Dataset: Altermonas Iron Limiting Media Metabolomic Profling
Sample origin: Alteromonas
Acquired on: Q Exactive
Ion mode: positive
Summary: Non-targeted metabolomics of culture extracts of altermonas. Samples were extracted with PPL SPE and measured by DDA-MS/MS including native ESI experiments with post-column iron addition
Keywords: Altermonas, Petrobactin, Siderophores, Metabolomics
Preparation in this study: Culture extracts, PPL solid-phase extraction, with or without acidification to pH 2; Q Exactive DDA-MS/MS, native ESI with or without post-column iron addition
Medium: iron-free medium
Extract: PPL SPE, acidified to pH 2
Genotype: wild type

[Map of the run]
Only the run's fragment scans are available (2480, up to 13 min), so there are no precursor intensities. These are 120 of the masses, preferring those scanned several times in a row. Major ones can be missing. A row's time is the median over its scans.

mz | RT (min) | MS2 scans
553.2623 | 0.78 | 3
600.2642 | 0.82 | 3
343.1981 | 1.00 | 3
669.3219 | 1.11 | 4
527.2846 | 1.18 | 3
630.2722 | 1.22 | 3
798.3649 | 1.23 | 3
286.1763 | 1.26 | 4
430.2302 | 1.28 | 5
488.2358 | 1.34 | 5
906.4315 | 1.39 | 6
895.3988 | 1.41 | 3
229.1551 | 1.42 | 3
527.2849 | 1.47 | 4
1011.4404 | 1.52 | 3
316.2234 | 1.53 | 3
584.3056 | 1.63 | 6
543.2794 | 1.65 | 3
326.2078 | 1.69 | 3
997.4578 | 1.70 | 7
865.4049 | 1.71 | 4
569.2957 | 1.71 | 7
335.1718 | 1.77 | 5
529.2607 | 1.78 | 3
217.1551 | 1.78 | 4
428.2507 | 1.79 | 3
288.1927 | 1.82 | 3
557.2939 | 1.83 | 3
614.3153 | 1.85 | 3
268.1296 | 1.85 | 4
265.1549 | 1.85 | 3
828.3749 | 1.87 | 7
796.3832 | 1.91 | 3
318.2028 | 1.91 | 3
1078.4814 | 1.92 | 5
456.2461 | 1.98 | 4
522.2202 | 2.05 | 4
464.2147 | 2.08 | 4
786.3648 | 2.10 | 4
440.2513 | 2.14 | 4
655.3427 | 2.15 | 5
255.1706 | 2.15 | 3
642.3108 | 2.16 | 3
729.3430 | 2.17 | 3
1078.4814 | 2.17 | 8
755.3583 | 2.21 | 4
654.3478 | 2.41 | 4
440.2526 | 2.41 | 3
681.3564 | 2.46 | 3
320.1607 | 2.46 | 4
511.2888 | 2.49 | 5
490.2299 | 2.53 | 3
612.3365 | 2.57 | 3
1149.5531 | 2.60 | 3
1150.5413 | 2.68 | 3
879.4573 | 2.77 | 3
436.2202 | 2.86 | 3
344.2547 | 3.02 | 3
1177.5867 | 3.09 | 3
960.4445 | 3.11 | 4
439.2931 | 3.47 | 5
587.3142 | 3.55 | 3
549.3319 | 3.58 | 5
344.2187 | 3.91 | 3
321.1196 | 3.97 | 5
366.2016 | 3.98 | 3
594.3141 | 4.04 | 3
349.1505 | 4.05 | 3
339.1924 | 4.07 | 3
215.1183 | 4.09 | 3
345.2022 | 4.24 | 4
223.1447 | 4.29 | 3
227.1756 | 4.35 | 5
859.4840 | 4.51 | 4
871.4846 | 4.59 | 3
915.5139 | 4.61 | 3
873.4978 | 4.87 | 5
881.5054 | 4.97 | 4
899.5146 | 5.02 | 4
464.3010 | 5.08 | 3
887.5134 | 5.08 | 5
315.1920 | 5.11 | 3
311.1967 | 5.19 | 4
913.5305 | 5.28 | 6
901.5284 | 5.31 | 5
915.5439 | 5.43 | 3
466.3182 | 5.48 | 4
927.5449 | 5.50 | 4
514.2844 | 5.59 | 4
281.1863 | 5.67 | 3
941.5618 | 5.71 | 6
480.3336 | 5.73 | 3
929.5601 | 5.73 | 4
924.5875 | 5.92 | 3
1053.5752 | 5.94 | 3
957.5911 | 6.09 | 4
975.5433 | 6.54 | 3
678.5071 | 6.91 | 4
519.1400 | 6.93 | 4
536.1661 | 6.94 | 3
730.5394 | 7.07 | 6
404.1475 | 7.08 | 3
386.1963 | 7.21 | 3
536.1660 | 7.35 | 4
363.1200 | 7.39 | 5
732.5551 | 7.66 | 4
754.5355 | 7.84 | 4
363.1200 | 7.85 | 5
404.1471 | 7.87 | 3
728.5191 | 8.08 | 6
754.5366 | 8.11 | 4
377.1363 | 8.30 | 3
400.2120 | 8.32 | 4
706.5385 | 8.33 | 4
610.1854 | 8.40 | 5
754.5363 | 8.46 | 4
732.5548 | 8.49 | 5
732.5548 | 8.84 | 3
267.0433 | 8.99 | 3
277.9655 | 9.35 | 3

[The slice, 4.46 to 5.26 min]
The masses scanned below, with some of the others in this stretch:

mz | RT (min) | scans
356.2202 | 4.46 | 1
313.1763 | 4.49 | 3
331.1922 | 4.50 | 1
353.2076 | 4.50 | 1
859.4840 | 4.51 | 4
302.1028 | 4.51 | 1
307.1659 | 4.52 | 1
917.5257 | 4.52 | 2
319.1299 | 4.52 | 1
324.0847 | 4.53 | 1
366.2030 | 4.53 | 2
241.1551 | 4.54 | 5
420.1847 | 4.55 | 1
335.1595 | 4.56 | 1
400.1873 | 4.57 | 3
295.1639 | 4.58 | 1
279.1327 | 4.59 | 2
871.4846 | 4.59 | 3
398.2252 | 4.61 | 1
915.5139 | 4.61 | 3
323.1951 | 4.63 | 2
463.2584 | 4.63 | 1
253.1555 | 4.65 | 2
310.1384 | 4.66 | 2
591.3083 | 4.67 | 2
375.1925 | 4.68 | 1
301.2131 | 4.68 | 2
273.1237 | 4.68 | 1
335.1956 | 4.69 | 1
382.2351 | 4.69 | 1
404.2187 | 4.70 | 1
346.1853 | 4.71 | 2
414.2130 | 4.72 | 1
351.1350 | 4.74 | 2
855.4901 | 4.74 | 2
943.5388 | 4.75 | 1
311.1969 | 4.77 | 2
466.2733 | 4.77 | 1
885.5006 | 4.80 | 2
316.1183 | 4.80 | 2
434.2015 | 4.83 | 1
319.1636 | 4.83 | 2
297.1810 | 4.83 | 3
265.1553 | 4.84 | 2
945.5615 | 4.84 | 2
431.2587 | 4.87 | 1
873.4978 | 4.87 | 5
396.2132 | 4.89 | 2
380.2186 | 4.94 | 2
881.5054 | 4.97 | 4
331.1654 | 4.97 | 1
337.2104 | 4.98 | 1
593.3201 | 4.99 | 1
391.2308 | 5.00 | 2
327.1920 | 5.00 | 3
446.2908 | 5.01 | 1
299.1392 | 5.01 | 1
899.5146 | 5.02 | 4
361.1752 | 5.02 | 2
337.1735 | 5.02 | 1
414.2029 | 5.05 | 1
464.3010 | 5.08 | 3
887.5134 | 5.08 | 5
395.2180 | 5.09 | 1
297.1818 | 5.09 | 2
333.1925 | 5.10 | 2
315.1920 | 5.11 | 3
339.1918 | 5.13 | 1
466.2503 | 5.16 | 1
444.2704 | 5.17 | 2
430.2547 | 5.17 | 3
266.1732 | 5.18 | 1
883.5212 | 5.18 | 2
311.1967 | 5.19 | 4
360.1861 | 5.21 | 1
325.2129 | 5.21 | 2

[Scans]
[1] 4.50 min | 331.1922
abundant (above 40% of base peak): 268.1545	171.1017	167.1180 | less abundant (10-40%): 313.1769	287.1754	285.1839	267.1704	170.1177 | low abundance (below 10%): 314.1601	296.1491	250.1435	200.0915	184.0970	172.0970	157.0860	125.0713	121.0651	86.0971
Low-mass fragments fit 125.0713 C6H9N2O+, 121.0651 C8H9O+, 86.0971 C5H12N+.

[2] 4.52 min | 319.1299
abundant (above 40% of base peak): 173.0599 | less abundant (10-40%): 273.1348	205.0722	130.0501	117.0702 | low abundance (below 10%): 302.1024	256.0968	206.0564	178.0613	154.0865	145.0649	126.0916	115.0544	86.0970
Low-mass fragments fit 130.0501 C5H8NO3+, 126.0916 C7H12NO+, 117.0702 C9H9+.

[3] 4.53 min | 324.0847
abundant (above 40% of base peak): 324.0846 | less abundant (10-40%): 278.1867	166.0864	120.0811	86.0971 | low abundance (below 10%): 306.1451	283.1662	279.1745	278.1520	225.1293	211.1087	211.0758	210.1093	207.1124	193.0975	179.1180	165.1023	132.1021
Composition C16H15NNaO5+; not identified further. This ion alone may not settle the call.

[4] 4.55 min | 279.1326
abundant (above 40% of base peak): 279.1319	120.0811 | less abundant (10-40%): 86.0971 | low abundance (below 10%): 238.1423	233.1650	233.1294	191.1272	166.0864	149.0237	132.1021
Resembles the [M+H]+ spectrum of Bestatin (CC(C)CC(NC(=O)C(O)C(N)Cc1ccccc1)C(=O)O, m/z 309.1809); the precursor differs by -C2H6. That gives C14H18N2O4 ([M+H]+). The link is tentative.
Peak formulas, by exact mass:
  86.0971 C5H12N+
  120.0811 C8H10N+
  132.1021 C6H14NO2+
  233.1294 C13H17N2O2+ loss of CH2O2
  279.1319 C14H19N2O4+ (precursor)

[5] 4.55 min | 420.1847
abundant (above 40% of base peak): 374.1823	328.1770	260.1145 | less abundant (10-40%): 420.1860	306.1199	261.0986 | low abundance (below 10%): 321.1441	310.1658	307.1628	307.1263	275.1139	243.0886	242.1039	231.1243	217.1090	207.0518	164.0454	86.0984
Candidate ion formulas, none certain: C18H30NO10+ 0.32.

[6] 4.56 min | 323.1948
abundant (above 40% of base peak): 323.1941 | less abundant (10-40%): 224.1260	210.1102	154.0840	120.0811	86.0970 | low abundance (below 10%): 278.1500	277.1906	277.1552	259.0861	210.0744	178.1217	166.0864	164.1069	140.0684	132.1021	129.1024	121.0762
Ion formula probably C15H28N2NaO4+.
Peak formulas, by exact mass:
  86.0970 C5H12N+
  120.0811 C8H10N+
  121.0762 C7H9N2+
  132.1021 C6H14NO2+
  140.0684 C5H11NNaO2+
  154.0840 C6H13NNaO2+
  166.0864 C9H12NO2+
  210.0744 C8H13NNaO4+
  210.1102 C9H17NNaO3+
  224.1260 C10H19NNaO3+ loss of C5H9NO
  323.1941 C15H28N2NaO4+ (precursor)

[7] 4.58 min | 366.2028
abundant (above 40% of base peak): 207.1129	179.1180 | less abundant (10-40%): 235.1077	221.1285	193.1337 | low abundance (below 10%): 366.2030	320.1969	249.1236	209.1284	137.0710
Ion formula probably C18H28N3O5+.
Peak formulas, by exact mass:
  137.0710 C7H9N2O+
  179.1180 C10H15N2O+
  193.1337 C11H17N2O+
  207.1129 C11H15N2O2+
  221.1285 C12H17N2O2+
  235.1077 C12H15N2O3+
  320.1969 C17H26N3O3+ loss of CH2O2
  366.2030 C18H28N3O5+ (precursor)

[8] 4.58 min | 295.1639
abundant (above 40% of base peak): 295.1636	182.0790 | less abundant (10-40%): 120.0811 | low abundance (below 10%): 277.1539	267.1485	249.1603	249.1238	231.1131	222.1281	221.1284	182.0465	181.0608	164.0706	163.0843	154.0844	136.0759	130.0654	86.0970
Ion C13H24N2NaO4+, likely [M+Na]+ of C13H24N2O4; structure open. A better scan would help confirm this.
Peak formulas, by exact mass:
  86.0970 C5H12N+
  120.0811 C8H10N+
  136.0759 C8H10NO+
  182.0790 C7H13NNaO3+
  277.1539 C13H22N2NaO3+ loss of H2O
  295.1636 C13H24N2NaO4+ (precursor)

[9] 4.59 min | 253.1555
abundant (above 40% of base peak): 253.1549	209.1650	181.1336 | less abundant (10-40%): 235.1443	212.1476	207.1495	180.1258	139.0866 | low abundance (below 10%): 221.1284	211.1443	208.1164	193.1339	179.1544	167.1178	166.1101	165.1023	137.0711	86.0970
Composition C13H21N2O3+; not identified further. A better scan would help confirm this.
Peak formulas, by exact mass:
  86.0970 C5H12N+
  137.0711 C7H9N2O+
  139.0866 C7H11N2O+
  165.1023 C9H13N2O+ loss of C4H8O2
  167.1178 C9H15N2O+ loss of C4H6O2
  179.1544 C11H19N2+ loss of C2H2O3
  180.1258 C10H16N2O+•
  181.1336 C10H17N2O+ loss of C3H4O2
  193.1339 C11H17N2O+ loss of C2H4O2
  207.1495 C12H19N2O+ loss of CH2O2
  209.1650 C12H21N2O+ loss of CO2
  211.1443 C11H19N2O2+ loss of C2H2O
  221.1284 C12H17N2O2+ loss of CH4O
  235.1443 C13H19N2O2+ loss of H2O
  253.1549 C13H21N2O3+ (precursor)

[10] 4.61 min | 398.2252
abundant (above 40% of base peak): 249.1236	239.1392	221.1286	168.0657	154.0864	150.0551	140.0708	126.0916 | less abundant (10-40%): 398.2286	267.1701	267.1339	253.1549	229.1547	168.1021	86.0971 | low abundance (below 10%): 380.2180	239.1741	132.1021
Low-mass fragments fit 132.1021 C6H14NO2+, 126.0916 C7H12NO+, 86.0971 C5H12N+. Commonly read as 86.0971 (leucine or isoleucine immonium), though other structures fit.

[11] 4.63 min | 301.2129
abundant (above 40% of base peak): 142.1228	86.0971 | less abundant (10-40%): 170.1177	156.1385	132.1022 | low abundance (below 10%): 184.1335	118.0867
Tentatively CCCC(=O)NC(C(=O)NC(C(=O)O)C(C)C)C(C)CC or a related isomer (C15H28N2O4, [M+H]+).
Possible structures for C15H28N2O4 [M+H]+ (probability):
  CCCC(=O)NC(C(=O)NC(C(=O)O)C(C)C)C(C)CC, p=0.19
  CCCC(=O)NC(C(=O)NC(C(=O)O)C(C)CC)C(C)C, p=0.04
  not listed, p=0.77
Peak formulas, by exact mass:
  86.0971 C5H12N+
  132.1022 C6H14NO2+
  142.1228 C8H16NO+
  156.1385 C9H18NO+
  170.1177 C9H16NO2+
  184.1335 C10H18NO2+

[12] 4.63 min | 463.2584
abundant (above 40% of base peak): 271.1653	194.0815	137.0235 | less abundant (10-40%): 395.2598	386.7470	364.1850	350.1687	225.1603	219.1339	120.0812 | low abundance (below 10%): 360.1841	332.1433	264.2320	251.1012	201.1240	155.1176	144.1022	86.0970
Low-mass fragments fit 144.1022 C7H14NO2+, 120.0812 C8H10N+, 86.0970 C5H12N+. Candidate ion formulas, none certain: C28H35N2O4+ 0.14.

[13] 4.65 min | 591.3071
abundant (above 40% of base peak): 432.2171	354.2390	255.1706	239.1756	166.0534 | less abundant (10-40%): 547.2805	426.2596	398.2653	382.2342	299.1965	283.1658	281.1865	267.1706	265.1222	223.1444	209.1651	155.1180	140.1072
Low-mass fragments fit 140.1072 C8H14NO+. Candidate ion formulas, none certain: C34H43N2O7+ 0.11.

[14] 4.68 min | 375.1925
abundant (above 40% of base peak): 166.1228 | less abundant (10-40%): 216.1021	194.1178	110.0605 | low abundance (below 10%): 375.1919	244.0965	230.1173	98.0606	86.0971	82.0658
Ion C20H27N2O5+, likely [M+H]+ of C20H26N2O5; structure open.
Peak formulas, by exact mass:
  86.0971 C5H12N+
  110.0605 C6H8NO+
  166.1228 C10H16NO+
  194.1178 C11H16NO2+
  216.1021 C13H14NO2+
  375.1919 C20H27N2O5+ (precursor)

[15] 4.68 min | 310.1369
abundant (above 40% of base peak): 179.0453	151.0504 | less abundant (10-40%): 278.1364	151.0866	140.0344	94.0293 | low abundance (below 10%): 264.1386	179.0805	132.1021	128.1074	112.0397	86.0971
Low-mass fragments fit 140.0344 C6H6NO3+, 94.0293 C5H4NO+, 86.0971 C5H12N+.

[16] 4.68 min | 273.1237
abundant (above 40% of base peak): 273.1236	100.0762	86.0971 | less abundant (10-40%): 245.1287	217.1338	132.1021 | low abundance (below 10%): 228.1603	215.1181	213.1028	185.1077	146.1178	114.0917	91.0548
Composition C15H17N2O3+; not identified further.
Peak formulas, by exact mass:
  86.0971 C5H12N+
  100.0762 C5H10NO+
  114.0917 C6H12NO+
  185.1077 C12H13N2+ loss of C3H4O3
  217.1338 C13H17N2O+ loss of C2O2
  245.1287 C14H17N2O2+ loss of CO
  273.1236 C15H17N2O3+ (precursor)

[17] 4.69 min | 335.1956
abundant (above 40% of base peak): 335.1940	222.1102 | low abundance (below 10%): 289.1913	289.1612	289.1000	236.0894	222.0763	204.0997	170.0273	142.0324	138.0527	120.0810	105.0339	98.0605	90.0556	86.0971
Ion formula probably C16H28N2NaO4+.
Peak formulas, by exact mass:
  86.0971 C5H12N+
  105.0339 C7H5O+
  120.0810 C8H10N+
  138.0527 C5H9NNaO2+
  204.0997 C10H15NNaO2+
  222.1102 C10H17NNaO3+
  236.0894 C10H15NNaO4+ loss of C6H13N
  335.1940 C16H28N2NaO4+ (precursor)

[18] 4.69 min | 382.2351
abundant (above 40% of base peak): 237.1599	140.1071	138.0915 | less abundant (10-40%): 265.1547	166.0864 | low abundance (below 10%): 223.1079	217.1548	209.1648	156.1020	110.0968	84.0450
Candidate ion formulas, none certain: C19H32N3O5+ 0.27.

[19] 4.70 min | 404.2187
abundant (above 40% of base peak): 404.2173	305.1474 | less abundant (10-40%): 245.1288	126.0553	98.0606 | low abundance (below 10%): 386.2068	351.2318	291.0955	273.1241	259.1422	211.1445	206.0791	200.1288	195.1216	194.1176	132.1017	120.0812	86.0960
Ion formula probably C21H30N3O5+. This ion alone may not settle the call.

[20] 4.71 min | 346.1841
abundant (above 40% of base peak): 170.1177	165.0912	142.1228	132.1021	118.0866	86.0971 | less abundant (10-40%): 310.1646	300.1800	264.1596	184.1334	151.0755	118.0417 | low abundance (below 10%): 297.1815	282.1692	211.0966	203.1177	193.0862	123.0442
Ion C16H28NO7+, likely [M+H]+ of C16H27NO7; structure open.
Peak formulas, by exact mass:
  86.0971 C5H12N+
  118.0417 C8H6O+•
  118.0866 C5H12NO2+
  123.0442 C7H7O2+
  132.1021 C6H14NO2+
  142.1228 C8H16NO+
  151.0755 C9H11O2+
  165.0912 C10H13O2+
  170.1177 C9H16NO2+
  184.1334 C10H18NO2+
  211.0966 C11H15O4+
  264.1596 C15H22NO3+
  282.1692 C15H24NO4+ loss of CH2O2 + H2O
  300.1800 C15H26NO5+ loss of CH2O2
  310.1646 C16H24NO5+ loss of 2 H2O

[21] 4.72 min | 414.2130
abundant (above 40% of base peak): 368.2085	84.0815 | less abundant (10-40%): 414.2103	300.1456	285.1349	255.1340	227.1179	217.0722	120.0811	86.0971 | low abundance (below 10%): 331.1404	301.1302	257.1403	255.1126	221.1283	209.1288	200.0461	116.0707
Precursor loses CH2O2 to 368.2085. Low-mass fragments fit 120.0811 C8H10N+, 86.0971 C5H12N+, 84.0815 C5H10N+. Commonly read as 120.0811 (phenylalanine immonium), 86.0971 (leucine or isoleucine immonium), 84.0815 (lysine or pipecolate immonium), though other structures fit.

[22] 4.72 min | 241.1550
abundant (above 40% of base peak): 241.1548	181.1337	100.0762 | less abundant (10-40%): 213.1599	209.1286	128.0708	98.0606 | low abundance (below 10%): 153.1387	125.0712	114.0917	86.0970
Composition C12H21N2O3+; not identified further. Likely class: Carboxylic acids and derivatives.
Peak formulas, by exact mass:
  86.0970 C5H12N+
  98.0606 C5H8NO+
  100.0762 C5H10NO+
  114.0917 C6H12NO+
  125.0712 C6H9N2O+
  128.0708 C6H10NO2+
  153.1387 C9H17N2+ loss of C3H4O3
  181.1337 C10H17N2O+ loss of C2H4O2
  209.1286 C11H17N2O2+ loss of CH4O
  213.1599 C11H21N2O2+ loss of CO
  241.1548 C12H21N2O3+ (precursor)

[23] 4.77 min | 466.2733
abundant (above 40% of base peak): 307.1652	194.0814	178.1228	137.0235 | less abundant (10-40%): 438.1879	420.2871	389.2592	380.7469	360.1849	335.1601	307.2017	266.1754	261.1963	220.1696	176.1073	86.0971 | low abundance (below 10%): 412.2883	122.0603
Low-mass fragments fit 122.0603 C7H8NO+, 86.0971 C5H12N+. Candidate ion formulas, none certain: C24H40N3O4S+ 0.16.

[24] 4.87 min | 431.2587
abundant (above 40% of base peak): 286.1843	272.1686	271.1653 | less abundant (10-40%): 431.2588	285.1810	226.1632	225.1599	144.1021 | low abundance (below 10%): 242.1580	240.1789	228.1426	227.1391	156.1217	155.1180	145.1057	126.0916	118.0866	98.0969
Composition C20H36N3O7+; not identified further. What was isolated is the M+1 isotope of that ion.

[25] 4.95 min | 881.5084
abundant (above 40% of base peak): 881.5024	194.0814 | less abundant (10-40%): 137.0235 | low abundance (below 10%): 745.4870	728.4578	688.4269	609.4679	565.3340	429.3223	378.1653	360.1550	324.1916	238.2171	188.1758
Ion C46H69N6O11+, likely [M+H]+ of C46H68N6O11; structure open.
Peak formulas, by exact mass:
  137.0235 C7H5O3+
  194.0814 C10H12NO3+
  238.2171 C15H28NO+
  881.5024 C46H69N6O11+ (precursor)

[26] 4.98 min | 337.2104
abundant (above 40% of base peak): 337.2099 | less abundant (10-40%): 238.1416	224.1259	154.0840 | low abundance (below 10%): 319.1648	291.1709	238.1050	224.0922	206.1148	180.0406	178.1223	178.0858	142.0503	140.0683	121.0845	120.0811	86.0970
Ion C16H30N2NaO4+, likely [M+Na]+ of C16H30N2O4; structure open.
Peak formulas, by exact mass:
  86.0970 C5H12N+
  120.0811 C8H10N+
  140.0683 C5H11NNaO2+
  154.0840 C6H13NNaO2+
  178.1223 C11H16NO+
  224.1259 C10H19NNaO3+
  238.1050 C10H17NNaO4+ loss of C6H13N
  238.1416 C11H21NNaO3+ loss of C5H9NO
  337.2099 C16H30N2NaO4+ (precursor)

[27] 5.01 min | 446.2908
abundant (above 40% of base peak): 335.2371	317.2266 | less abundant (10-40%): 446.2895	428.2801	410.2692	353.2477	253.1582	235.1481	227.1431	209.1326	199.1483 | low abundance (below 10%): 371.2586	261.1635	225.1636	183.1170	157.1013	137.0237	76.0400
Composition C26H40NO5+; not identified further.
Peak formulas, by exact mass:
  76.0400 C2H6NO2+
  137.0237 C7H5O3+
  157.1013 C12H13+
  183.1170 C14H15+
  199.1483 C15H19+
  209.1326 C16H17+
  225.1636 C17H21+
  227.1431 C16H19O+
  235.1481 C18H19+
  253.1582 C18H21O+
  317.2266 C24H29+
  335.2371 C24H31O+
  353.2477 C24H33O2+ loss of C2H7NO3
  371.2586 C24H35O3+ loss of C2H5NO2
  410.2692 C26H36NO3+ loss of 2 H2O
  428.2801 C26H38NO4+ loss of H2O
  446.2895 C26H40NO5+ (precursor)

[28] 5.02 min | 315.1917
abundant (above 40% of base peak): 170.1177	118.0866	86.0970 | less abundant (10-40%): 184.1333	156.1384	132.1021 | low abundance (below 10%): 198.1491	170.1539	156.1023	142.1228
Ion C15H27N2O5+, likely [M+H]+ of C15H26N2O5; structure open.
Peak formulas, by exact mass:
  86.0970 C5H12N+
  118.0866 C5H12NO2+
  132.1021 C6H14NO2+
  156.1023 C8H14NO2+
  156.1384 C9H18NO+
  170.1177 C9H16NO2+
  170.1539 C10H20NO+
  184.1333 C10H18NO2+
  198.1491 C11H20NO2+

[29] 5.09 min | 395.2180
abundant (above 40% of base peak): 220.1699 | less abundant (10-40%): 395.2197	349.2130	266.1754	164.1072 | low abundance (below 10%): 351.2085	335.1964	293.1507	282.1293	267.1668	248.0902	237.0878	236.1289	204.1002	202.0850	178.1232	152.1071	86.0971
Ion C20H31N2O6+, likely [M+H]+ of C20H30N2O6; structure open.
Peak formulas, by exact mass:
  86.0971 C5H12N+
  164.1072 C10H14NO+
  178.1232 C11H16NO+
  220.1699 C14H22NO+
  237.0878 C11H13N2O4+
  266.1754 C15H24NO3+
  349.2130 C19H29N2O4+ loss of CH2O2
  395.2197 C20H31N2O6+ (precursor)

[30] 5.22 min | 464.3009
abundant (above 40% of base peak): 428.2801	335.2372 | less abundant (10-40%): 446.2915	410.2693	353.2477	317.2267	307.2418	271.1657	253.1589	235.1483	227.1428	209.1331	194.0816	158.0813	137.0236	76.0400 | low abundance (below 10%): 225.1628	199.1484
Ion C26H42NO6+, likely [M+H]+ of C26H41NO6; structure open.
Possible structures for C26H41NO6 [M+H]+ (probability):
  7-oxo-glycodeoxycholate, CC(CCC(=O)NCC(=O)O)C1CCC2C3C(=O)CC4CC(O)CCC4(C)C3CC(O)C12C, p=0.50
  not listed, p=0.50
Peak formulas, by exact mass:
  76.0400 C2H6NO2+
  137.0236 C7H5O3+
  158.0813 C7H12NO3+
  194.0816 C10H12NO3+
  199.1484 C15H19+
  209.1331 C16H17+
  227.1428 C16H19O+
  235.1483 C18H19+
  253.1589 C18H21O+
  307.2418 C23H31+
  317.2267 C24H29+
  335.2372 C24H31O+
  353.2477 C24H33O2+
  410.2693 C26H36NO3+ loss of 3 H2O
  428.2801 C26H38NO4+ loss of 2 H2O
  446.2915 C26H40NO5+ loss of H2O

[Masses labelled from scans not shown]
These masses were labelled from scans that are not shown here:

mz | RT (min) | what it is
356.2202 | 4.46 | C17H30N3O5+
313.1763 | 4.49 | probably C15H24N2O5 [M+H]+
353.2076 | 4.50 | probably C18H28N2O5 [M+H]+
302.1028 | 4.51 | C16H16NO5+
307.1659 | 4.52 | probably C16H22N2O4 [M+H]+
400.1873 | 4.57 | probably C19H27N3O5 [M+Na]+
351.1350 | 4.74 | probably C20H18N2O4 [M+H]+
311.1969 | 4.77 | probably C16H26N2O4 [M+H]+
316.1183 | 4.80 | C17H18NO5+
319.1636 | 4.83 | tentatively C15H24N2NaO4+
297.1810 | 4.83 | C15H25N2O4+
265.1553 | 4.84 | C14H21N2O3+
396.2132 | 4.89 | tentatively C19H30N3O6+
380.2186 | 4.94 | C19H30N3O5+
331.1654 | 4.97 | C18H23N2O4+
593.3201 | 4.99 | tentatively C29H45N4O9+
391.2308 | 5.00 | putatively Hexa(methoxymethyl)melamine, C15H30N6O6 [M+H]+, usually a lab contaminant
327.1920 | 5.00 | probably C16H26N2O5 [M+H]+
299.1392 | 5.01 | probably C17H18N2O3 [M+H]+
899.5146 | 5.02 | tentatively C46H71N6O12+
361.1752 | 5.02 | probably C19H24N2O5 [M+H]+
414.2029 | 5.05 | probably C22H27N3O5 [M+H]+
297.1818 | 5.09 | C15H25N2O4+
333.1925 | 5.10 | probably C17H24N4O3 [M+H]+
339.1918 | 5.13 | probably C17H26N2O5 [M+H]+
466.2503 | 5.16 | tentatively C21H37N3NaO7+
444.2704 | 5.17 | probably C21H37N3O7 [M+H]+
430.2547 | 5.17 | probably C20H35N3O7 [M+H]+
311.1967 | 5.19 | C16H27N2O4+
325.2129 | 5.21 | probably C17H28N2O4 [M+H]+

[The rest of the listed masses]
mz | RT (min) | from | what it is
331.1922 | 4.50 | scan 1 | unknown
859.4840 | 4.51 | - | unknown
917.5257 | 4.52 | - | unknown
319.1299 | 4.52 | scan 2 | unknown
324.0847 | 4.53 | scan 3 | probably C16H15NNaO5+
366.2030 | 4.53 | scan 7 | tentatively C18H28N3O5+
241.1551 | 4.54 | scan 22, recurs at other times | C12H21N2O3+ (perhaps background, or a peak's tail)
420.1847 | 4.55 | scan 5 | unknown
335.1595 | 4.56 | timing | probably [M+Na]+ of the molecule that gives 313.1763 (C15H24N2O5)
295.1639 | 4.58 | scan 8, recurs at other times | probably C13H24N2O4 [M+Na]+ (perhaps background, or a peak's tail)
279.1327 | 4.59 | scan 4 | probably C14H18N2O4 [M+H]+
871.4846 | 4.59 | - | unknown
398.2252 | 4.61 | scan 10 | unknown
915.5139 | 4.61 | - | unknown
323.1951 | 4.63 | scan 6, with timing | probably [M+Na]+ of the molecule that gives 301.2131 (tentatively CCCC(=O)NC(C(=O)NC(C(=O)O)C(C)C)C(C)CC or an isomer)
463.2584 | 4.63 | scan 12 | unknown
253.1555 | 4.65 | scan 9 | probably C13H21N2O3+
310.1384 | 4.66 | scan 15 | unknown
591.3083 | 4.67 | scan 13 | unknown
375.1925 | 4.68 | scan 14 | probably C20H26N2O5 [M+H]+
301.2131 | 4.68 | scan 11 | tentatively CCCC(=O)NC(C(=O)NC(C(=O)O)C(C)C)C(C)CC or an isomer, C15H28N2O4 [M+H]+
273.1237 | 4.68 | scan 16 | C15H17N2O3+
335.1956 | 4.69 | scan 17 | tentatively C16H28N2NaO4+
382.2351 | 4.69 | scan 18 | unknown
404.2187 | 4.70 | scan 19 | tentatively C21H30N3O5+
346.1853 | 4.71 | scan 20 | probably C16H27NO7 [M+H]+
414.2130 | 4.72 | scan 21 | unknown
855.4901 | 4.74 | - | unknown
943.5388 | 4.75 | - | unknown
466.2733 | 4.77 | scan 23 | unknown
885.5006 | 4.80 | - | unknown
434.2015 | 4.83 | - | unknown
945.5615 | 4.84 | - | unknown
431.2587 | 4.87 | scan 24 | perhaps an isotope peak of C20H36N3O7+
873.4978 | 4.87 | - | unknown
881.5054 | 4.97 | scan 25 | probably C46H68N6O11 [M+H]+
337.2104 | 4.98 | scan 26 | probably C16H30N2O4 [M+Na]+
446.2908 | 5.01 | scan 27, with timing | probably [M+H-H2O]+ of the molecule that gives 464.3010 (C26H41NO6)
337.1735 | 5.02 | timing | probably [M+Na]+ of the molecule that gives 315.1920 (C15H26N2O5)
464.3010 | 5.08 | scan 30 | probably C26H41NO6 [M+H]+
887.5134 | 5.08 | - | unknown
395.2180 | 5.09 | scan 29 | probably C20H30N2O6 [M+H]+
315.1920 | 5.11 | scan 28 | probably C15H26N2O5 [M+H]+
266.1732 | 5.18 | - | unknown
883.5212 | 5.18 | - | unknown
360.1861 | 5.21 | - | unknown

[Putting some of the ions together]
- At 4.49 min, 2 masses probably come from one molecule, C15H24N2O5: 313.1763 [M+H]+ and 335.1595 [M+Na]+.
- At 4.68 min, 2 masses probably come from one molecule, tentatively CCCC(=O)NC(C(=O)NC(C(=O)O)C(C)C)C(C)CC or an isomer (C15H28N2O4): 301.2131 [M+H]+ and 323.1951 [M+Na]+.
- At 5.08 min, 2 masses probably come from one molecule, C26H41NO6: 464.3010 [M+H]+ and 446.2908 [M+H-H2O]+.
- At 5.11 min, 2 masses probably come from one molecule, C15H26N2O5: 315.1920 [M+H]+ and 337.1735 [M+Na]+.